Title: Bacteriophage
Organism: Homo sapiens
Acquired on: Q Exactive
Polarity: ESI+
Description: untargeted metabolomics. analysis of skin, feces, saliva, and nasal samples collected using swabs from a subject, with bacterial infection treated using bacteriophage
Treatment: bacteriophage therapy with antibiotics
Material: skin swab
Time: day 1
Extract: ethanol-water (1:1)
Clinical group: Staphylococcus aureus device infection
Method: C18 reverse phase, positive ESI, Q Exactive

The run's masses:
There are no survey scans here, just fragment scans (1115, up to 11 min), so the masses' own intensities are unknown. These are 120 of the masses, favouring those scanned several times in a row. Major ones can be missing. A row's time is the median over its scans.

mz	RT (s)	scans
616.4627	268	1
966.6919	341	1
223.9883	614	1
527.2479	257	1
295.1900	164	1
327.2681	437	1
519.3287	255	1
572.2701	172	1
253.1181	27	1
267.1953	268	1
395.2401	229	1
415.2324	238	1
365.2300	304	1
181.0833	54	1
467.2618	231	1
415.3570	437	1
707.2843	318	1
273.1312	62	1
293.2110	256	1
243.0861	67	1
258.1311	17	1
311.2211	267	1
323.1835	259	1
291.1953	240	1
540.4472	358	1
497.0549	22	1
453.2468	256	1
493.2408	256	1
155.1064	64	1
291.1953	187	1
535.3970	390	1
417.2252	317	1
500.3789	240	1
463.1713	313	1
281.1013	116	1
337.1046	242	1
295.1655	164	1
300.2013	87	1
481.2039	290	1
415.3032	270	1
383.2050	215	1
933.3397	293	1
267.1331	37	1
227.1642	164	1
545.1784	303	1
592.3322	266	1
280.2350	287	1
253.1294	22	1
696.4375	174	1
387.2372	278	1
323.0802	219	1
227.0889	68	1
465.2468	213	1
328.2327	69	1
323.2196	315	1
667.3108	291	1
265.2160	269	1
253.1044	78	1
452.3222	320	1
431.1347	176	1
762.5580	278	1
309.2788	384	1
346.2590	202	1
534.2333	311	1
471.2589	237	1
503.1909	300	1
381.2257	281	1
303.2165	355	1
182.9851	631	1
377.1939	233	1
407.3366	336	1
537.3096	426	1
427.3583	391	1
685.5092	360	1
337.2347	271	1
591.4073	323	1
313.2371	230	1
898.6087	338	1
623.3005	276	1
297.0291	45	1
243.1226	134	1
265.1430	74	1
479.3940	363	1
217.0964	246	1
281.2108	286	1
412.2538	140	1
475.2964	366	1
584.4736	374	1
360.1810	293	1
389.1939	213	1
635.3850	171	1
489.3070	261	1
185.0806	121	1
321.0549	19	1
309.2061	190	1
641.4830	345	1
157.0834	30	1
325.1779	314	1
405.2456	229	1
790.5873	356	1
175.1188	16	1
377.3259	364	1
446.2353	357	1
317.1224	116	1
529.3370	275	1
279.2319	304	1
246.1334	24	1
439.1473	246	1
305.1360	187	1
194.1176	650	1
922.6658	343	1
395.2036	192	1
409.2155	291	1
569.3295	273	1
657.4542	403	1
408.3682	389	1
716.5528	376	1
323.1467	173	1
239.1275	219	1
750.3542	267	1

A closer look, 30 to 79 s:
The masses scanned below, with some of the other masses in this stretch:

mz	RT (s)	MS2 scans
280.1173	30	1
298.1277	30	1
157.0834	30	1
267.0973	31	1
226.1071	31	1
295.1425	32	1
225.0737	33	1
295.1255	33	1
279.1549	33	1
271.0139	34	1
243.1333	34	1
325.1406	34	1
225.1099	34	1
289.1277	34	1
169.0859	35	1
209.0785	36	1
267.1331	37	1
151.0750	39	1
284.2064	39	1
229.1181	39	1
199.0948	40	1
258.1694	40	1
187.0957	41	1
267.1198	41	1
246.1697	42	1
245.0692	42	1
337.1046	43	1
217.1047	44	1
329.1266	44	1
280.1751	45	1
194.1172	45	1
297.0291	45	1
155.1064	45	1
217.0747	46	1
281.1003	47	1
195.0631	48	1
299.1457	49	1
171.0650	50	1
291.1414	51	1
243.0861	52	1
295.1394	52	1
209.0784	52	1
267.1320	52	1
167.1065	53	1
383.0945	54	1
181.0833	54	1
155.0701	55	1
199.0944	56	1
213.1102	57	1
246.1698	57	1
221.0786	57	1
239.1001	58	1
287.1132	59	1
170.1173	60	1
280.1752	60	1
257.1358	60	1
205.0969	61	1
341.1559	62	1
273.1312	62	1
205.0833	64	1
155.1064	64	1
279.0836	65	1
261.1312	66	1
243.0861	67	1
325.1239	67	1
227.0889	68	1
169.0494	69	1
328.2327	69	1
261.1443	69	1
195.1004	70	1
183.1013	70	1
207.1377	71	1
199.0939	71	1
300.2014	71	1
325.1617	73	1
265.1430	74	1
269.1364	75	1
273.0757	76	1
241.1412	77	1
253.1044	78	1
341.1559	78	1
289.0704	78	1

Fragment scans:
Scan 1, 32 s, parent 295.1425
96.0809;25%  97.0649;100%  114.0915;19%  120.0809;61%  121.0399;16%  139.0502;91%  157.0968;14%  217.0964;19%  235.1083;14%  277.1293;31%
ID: Best ion formula, uncertain: C13H19N4O4+. Estimated probability 0.73.
Peak formulas, by exact mass:
  277.1293: C13H17N4O3+ loss of H2O
  235.1083: C12H15N2O3+ loss of CH4N2O
  217.0964: C12H13N2O2+ loss of CH6N2O2
  157.0968: C7H13N2O2+
  139.0502: C6H7N2O2+
  121.0399: C6H5N2O+
  120.0809: C8H10N+
  114.0915: C6H12NO+
  97.0649: C6H9O+
  96.0809: C6H10N+

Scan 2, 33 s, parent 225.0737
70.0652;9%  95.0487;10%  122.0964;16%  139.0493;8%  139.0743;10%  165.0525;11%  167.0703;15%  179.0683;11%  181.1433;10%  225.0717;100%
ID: Precursor loses CH2O2 to 179.0683, C2H4O2 to 165.0525, C3H2O3 to 139.0743. By mass alone: 70.0652 C4H8N+. No formula scored well. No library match.

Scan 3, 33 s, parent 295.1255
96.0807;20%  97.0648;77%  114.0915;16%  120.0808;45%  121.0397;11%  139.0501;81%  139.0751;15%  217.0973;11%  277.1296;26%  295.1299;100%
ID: By mass alone: 139.0501 C6H7N2O2+, 120.0808 C8H10N+, 114.0915 C6H12NO+, 97.0648 C6H9O+, 96.0807 C6H10N+. No formula scored well. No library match.

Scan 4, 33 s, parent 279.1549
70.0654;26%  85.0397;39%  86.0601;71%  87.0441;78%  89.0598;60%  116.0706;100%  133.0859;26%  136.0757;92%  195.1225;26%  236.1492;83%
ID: Best ion formula, uncertain: C11H23N2O6+. Estimated probability 0.82.
Peak formulas, by exact mass:
  236.1492: C10H22NO5+ loss of HNCO
  195.1225: C8H19O5+ loss of C3H4N2O
  136.0757: C8H10NO+
  133.0859: C6H13O3+
  116.0706: C5H10NO2+
  89.0598: C4H9O2+
  87.0441: C4H7O2+
  86.0601: C4H8NO+
  85.0397: C3H5N2O+
  70.0654: C4H8N+

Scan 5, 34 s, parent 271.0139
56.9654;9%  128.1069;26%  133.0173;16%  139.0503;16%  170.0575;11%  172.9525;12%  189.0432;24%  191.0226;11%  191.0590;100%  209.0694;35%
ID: By mass alone: 139.0503 C6H7N2O2+. No formula scored well. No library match.

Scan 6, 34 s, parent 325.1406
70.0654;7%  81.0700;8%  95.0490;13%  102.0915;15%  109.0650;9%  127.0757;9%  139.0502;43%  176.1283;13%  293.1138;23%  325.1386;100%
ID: Best ion formula, uncertain: C15H21N2O6+. Estimated probability 0.87.
Peak formulas, by exact mass:
  325.1386: C15H21N2O6+ (precursor)
  293.1138: C14H17N2O5+ loss of CH4O
  139.0502: C6H7N2O2+
  127.0757: C7H11O2+
  109.0650: C7H9O+
  102.0915: C5H12NO+
  95.0490: C6H7O+
  81.0700: C6H9+
  70.0654: C4H8N+
Chance of each structure for C15H20N2O6 [M+H]+:
  0.12 COC(=O)CC1CCC(NC(=O)c2ncccc2O)C(CO)O1 (in silico)
  0.88 something else

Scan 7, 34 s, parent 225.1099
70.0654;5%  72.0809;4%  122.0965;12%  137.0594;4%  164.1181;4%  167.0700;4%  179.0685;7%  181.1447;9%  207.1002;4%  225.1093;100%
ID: Precursor loses H2O to 207.1002, C2H6O to 179.0685. By mass alone: 164.1181 C9H14N3+, 122.0965 C8H12N+, 72.0809 C4H10N+, 70.0654 C4H8N+. No formula scored well. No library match.

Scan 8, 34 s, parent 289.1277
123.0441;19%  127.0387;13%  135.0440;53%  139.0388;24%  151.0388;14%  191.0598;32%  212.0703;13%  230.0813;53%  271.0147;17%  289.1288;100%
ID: By mass alone: 139.0388 C7H7O3+, 127.0387 C6H7O3+, 123.0441 C7H7O2+. No formula scored well. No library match.

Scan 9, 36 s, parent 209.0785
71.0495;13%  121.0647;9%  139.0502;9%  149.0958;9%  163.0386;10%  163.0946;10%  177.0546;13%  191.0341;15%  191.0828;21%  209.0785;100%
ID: Best ion formula, uncertain: C9H14NaO4+. This scan alone may not settle the call.

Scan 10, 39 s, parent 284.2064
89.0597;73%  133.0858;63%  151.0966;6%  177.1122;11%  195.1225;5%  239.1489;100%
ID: [M+NH4]+ of C12H26O6; best candidate, uncertain: 3,6,9,12,15-Pentaoxaheptadecan-1-ol, CCOCCOCCOCCOCCOCCO. Estimated probability 0.55. Likely class: Organooxygen compounds.
Peak formulas, by exact mass:
  239.1489: C10H23O6+ loss of C2H7N
  195.1225: C8H19O5+ loss of C4H11NO
  151.0966: C6H15O4+
  133.0858: C6H13O3+
  89.0597: C4H9O2+
Chance of each structure for C12H26O6 [M+NH4]+:
  0.55 3,6,9,12,15-Pentaoxaheptadecan-1-ol, CCOCCOCCOCCOCCOCCO
  0.45 something else

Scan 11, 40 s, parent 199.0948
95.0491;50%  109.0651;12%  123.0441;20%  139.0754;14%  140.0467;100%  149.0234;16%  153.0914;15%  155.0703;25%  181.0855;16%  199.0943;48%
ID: Best ion formula, uncertain: C8H16NaO4+. Another ion of the same compound would help confirm this.

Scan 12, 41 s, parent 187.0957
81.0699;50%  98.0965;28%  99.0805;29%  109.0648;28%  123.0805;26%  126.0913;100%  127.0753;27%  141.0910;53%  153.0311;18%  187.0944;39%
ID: Likely formula C9H14O4 ([M+H]+, ion C9H15O4+). Estimated probability 0.93.
Peak formulas, by exact mass:
  187.0944: C9H15O4+ (precursor)
  141.0910: C8H13O2+ loss of CH2O2
  127.0753: C7H11O2+ loss of C2H4O2
  123.0805: C8H11O+ loss of CH2O2 + H2O
  109.0648: C7H9O+ loss of C2H6O3
  99.0805: C6H11O+ loss of C3H4O3
  81.0699: C6H9+

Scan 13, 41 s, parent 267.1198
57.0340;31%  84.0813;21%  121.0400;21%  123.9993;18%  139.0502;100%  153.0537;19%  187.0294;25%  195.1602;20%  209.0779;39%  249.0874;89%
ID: By mass alone: 57.0340 C3H5O+. No formula scored well. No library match.

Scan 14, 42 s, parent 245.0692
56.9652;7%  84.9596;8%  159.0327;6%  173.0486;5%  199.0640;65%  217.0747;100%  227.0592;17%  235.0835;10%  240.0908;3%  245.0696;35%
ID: Likely metal adduct ion. Estimated probability 0.85.

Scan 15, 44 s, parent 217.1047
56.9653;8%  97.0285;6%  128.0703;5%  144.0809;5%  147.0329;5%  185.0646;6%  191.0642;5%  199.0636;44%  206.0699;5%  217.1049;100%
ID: No formula scored well. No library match.

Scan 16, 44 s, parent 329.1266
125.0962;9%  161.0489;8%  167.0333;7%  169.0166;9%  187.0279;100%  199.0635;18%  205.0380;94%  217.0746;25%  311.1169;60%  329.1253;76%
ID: Precursor loses H2O to 311.1169. By mass alone: 125.0962 C8H13O+. No formula scored well. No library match.

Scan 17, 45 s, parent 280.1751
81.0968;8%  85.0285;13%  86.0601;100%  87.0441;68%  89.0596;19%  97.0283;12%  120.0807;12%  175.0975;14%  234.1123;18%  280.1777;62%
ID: Candidate ion formulas, none certain: C12H26NO6+, score 0.53. Assuming C12H26NO6+: fragments: 97.0283 C5H5O2+, 89.0596 C4H9O2+, 87.0441 C4H7O2+, 85.0285 C4H5O2+. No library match.

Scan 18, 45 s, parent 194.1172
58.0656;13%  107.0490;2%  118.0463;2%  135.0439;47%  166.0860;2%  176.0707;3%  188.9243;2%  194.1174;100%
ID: Likely formula C11H16NO2 ([M]+, ion C11H16NO2+). Estimated probability 0.87.
Peak formulas, by exact mass:
  194.1174: C11H16NO2+ (precursor)
  135.0439: C8H7O2+ loss of C3H9N
  107.0490: C7H7O+ loss of C4H9NO
  58.0656: C3H8N+
Chance of each structure for C11H16NO2 [M]+:
  0.51 (4-carboxyphenyl)methyl-trimethylazanium, C[N+](C)(C)Cc1ccc(C(=O)O)cc1
  0.06 (3-carboxyphenyl)methyl-trimethylazanium, C[N+](C)(C)Cc1cccc(C(=O)O)c1
  0.43 something else

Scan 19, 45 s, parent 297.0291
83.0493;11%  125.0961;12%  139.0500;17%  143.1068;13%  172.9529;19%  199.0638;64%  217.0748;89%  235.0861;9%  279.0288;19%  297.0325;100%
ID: By mass alone: 139.0500 C6H7N2O2+, 83.0493 C5H7O+. No formula scored well. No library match.

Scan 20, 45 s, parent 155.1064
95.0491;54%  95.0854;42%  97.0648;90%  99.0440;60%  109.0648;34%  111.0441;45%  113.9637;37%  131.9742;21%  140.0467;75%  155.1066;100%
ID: Likely formula C9H14O2 ([M+H]+, ion C9H15O2+). Estimated probability 0.84.
Peak formulas, by exact mass:
  155.1066: C9H15O2+ (precursor)
  111.0441: C6H7O2+ loss of C3H8
  109.0648: C7H9O+ loss of C2H6O
  99.0440: C5H7O2+ loss of C4H8
  97.0648: C6H9O+ loss of C3H6O
  95.0854: C7H11+ loss of C2H4O2
  95.0491: C6H7O+ loss of C3H8O

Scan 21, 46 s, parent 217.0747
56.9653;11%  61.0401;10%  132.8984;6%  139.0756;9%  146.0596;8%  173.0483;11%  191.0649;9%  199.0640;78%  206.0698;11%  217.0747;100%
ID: Precursor loses H2O to 199.0640. By mass alone: 139.0756 C8H11O2+. No formula scored well. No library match.

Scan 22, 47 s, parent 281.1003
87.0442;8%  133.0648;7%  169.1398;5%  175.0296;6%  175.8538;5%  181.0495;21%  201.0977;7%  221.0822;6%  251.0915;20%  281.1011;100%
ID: Best ion formula, uncertain: C12H18NaO6+. This scan alone may not settle the call.

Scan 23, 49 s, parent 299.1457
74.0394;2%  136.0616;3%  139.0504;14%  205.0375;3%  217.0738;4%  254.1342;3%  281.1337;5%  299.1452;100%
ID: Best ion formula, uncertain: C13H24NaO6+. This scan alone may not settle the call.

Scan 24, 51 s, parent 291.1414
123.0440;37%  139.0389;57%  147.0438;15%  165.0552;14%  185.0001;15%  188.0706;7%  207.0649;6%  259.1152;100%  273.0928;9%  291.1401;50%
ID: Precursor loses CH4O to 259.1152. By mass alone: 123.0440 C7H7O2+. Candidate ion formulas, none certain: C11H24NaO7+, score 0.44. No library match.

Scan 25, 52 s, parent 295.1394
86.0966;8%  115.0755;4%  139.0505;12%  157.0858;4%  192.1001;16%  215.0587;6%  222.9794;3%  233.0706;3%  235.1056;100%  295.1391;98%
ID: By mass alone: 139.0505 C6H7N2O2+, 86.0966 C5H12N+. No formula scored well. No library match.

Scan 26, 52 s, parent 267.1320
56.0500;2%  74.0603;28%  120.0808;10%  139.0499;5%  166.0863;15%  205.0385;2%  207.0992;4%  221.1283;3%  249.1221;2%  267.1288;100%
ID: By mass alone: 139.0499 C6H7N2O2+, 120.0808 C8H10N+, 74.0603 C3H8NO+, 56.0500 C3H6N+. No formula scored well. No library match.

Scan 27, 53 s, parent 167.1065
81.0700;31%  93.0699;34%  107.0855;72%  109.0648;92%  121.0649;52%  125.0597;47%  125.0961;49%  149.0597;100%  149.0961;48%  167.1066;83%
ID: Likely formula C10H14O2 ([M+H]+, ion C10H15O2+). Estimated probability 0.84.
Peak formulas, by exact mass:
  167.1066: C10H15O2+ (precursor)
  149.0961: C10H13O+ loss of H2O
  125.0961: C8H13O+ loss of C2H2O
  125.0597: C7H9O2+ loss of C3H6
  121.0649: C8H9O+ loss of C2H6O
  109.0648: C7H9O+ loss of C3H6O
  107.0855: C8H11+ loss of C2H4O2
  93.0699: C7H9+ loss of C3H6O2
  81.0700: C6H9+ loss of C4H6O2

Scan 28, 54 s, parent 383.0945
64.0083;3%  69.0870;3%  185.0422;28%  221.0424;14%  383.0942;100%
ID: Likely formula C15H20O10 ([M+Na]+, ion C15H20NaO10+). Estimated probability 0.74.
Peak formulas, by exact mass:
  383.0942: C15H20NaO10+ (precursor)
  221.0424: C9H10NaO5+
  185.0422: C6H10NaO5+
Chance of each structure for C15H20O10 [M+Na]+:
  0.28 Benzoic acid + 1O, 2MeO, O-Hex, COc1cc(C(=O)OC2OC(CO)C(O)C(O)C2O)cc(OC)c1O
  0.08 COc1cc(C(=O)OC2OC(CO)C(O)C(O)C2O)cc(O)c1OC
  0.08 Glucosyringic acid, COc1cc(C(=O)O)cc(OC)c1OC1OC(CO)C(O)C(O)C1O
  0.56 something else

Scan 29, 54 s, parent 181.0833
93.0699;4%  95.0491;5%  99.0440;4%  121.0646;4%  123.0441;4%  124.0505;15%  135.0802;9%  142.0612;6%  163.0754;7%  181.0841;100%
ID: By mass alone: 142.0612 C5H8N3O2+, 124.0505 C5H6N3O+, 123.0441 C7H7O2+, 99.0440 C5H7O2+. No formula scored well. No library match.

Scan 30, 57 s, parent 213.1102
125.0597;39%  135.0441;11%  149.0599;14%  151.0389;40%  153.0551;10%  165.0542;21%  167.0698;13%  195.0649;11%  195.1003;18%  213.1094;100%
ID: Best ion formula, uncertain: C9H18NaO4+. This spectrum alone may not be enough to confirm it.

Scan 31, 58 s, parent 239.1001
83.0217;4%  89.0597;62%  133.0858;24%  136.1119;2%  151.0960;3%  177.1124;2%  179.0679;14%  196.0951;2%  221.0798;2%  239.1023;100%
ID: By mass alone: 133.0858 C6H13O3+, 89.0597 C4H9O2+. Candidate ion formulas, none certain: C9H16N2NaO4+, score 0.12. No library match.

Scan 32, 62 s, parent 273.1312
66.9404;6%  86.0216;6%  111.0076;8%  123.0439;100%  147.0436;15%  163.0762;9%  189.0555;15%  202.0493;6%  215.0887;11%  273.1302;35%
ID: By mass alone: 123.0439 C7H7O2+, 111.0076 C5H3O3+. No formula scored well. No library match.

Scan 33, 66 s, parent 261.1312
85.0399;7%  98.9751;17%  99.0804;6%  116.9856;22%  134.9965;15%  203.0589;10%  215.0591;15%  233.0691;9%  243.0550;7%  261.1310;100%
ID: By mass alone: 99.0804 C6H11O+, 85.0399 C3H5N2O+. No formula scored well. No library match.

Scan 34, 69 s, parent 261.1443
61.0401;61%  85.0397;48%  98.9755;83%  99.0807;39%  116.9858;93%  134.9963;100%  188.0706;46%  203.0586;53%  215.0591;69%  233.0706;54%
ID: The ion is C11H21N2O5+. This scan alone may not settle the call.

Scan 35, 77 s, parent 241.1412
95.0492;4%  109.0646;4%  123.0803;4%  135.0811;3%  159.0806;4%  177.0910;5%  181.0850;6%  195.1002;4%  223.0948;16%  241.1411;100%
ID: Precursor loses C2H6O to 195.1002. No formula scored well. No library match.

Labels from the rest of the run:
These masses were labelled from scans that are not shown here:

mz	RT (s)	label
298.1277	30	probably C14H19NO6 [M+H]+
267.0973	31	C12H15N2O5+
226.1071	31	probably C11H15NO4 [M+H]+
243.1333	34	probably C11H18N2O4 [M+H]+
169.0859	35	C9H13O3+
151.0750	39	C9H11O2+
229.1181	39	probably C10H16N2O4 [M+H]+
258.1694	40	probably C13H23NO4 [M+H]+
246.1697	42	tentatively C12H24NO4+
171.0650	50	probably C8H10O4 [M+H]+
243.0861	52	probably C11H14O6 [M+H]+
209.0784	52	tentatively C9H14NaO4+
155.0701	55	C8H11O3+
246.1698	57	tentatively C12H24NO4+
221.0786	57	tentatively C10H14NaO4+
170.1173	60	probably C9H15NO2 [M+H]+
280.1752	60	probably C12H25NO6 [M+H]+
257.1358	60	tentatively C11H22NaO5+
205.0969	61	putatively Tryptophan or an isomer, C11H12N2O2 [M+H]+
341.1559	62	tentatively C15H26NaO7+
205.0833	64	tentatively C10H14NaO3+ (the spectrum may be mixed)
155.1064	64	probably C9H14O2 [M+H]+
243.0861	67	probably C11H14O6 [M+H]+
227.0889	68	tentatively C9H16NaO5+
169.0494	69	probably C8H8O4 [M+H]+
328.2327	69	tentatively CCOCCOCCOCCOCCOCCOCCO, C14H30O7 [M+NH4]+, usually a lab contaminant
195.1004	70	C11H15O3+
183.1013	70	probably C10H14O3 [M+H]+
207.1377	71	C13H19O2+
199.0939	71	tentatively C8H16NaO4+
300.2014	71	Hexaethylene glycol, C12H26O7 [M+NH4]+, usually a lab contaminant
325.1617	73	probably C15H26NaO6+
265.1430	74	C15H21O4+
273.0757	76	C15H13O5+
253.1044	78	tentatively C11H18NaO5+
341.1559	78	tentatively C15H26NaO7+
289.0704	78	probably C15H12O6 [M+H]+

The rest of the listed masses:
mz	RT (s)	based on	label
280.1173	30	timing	probably [M+H-H2O]+ of the molecule that gives 298.1277 (C14H19NO6)
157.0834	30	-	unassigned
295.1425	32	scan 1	tentatively C13H19N4O4+
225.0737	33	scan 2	unassigned
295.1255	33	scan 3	unassigned
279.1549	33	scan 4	tentatively C11H23N2O6+
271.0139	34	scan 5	unassigned
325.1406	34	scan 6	tentatively C15H21N2O6+
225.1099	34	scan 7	unassigned
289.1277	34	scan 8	unassigned
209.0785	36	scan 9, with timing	probably [M+Na]+ of the molecule that gives 187.0957 (C9H14O4)
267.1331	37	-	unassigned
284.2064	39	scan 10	tentatively 3,6,9,12,15-Pentaoxaheptadecan-1-ol, C12H26O6 [M+NH4]+, usually a lab contaminant
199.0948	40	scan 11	tentatively C8H16NaO4+
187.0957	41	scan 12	probably C9H14O4 [M+H]+
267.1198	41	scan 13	unassigned
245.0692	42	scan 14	probably a metal adduct ion
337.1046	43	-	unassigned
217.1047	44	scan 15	unassigned
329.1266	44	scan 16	unassigned
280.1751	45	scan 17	unassigned
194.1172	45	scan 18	probably C11H16NO2 [M]+
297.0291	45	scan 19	unassigned
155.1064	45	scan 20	probably C9H14O2 [M+H]+
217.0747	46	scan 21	unassigned
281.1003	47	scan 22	tentatively C12H18NaO6+
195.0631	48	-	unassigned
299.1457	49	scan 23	tentatively C13H24NaO6+
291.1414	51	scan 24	unassigned
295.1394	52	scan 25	unassigned
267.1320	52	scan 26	unassigned
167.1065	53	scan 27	probably C10H14O2 [M+H]+
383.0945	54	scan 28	probably C15H20O10 [M+Na]+
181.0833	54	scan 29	unassigned
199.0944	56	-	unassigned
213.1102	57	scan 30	tentatively C9H18NaO4+
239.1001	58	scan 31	unassigned
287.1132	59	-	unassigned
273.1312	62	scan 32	unassigned
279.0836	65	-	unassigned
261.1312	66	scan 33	unassigned
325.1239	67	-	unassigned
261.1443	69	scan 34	probably C11H21N2O5+
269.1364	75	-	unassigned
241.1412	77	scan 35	unassigned

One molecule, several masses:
- At 30 s, 2 masses probably come from one molecule, C14H19NO6: 298.1277 [M+H]+ and 280.1173 [M+H-H2O]+.
- At 41 s, 2 masses probably come from one molecule, C9H14O4: 187.0957 [M+H]+ and 209.0785 [M+Na]+.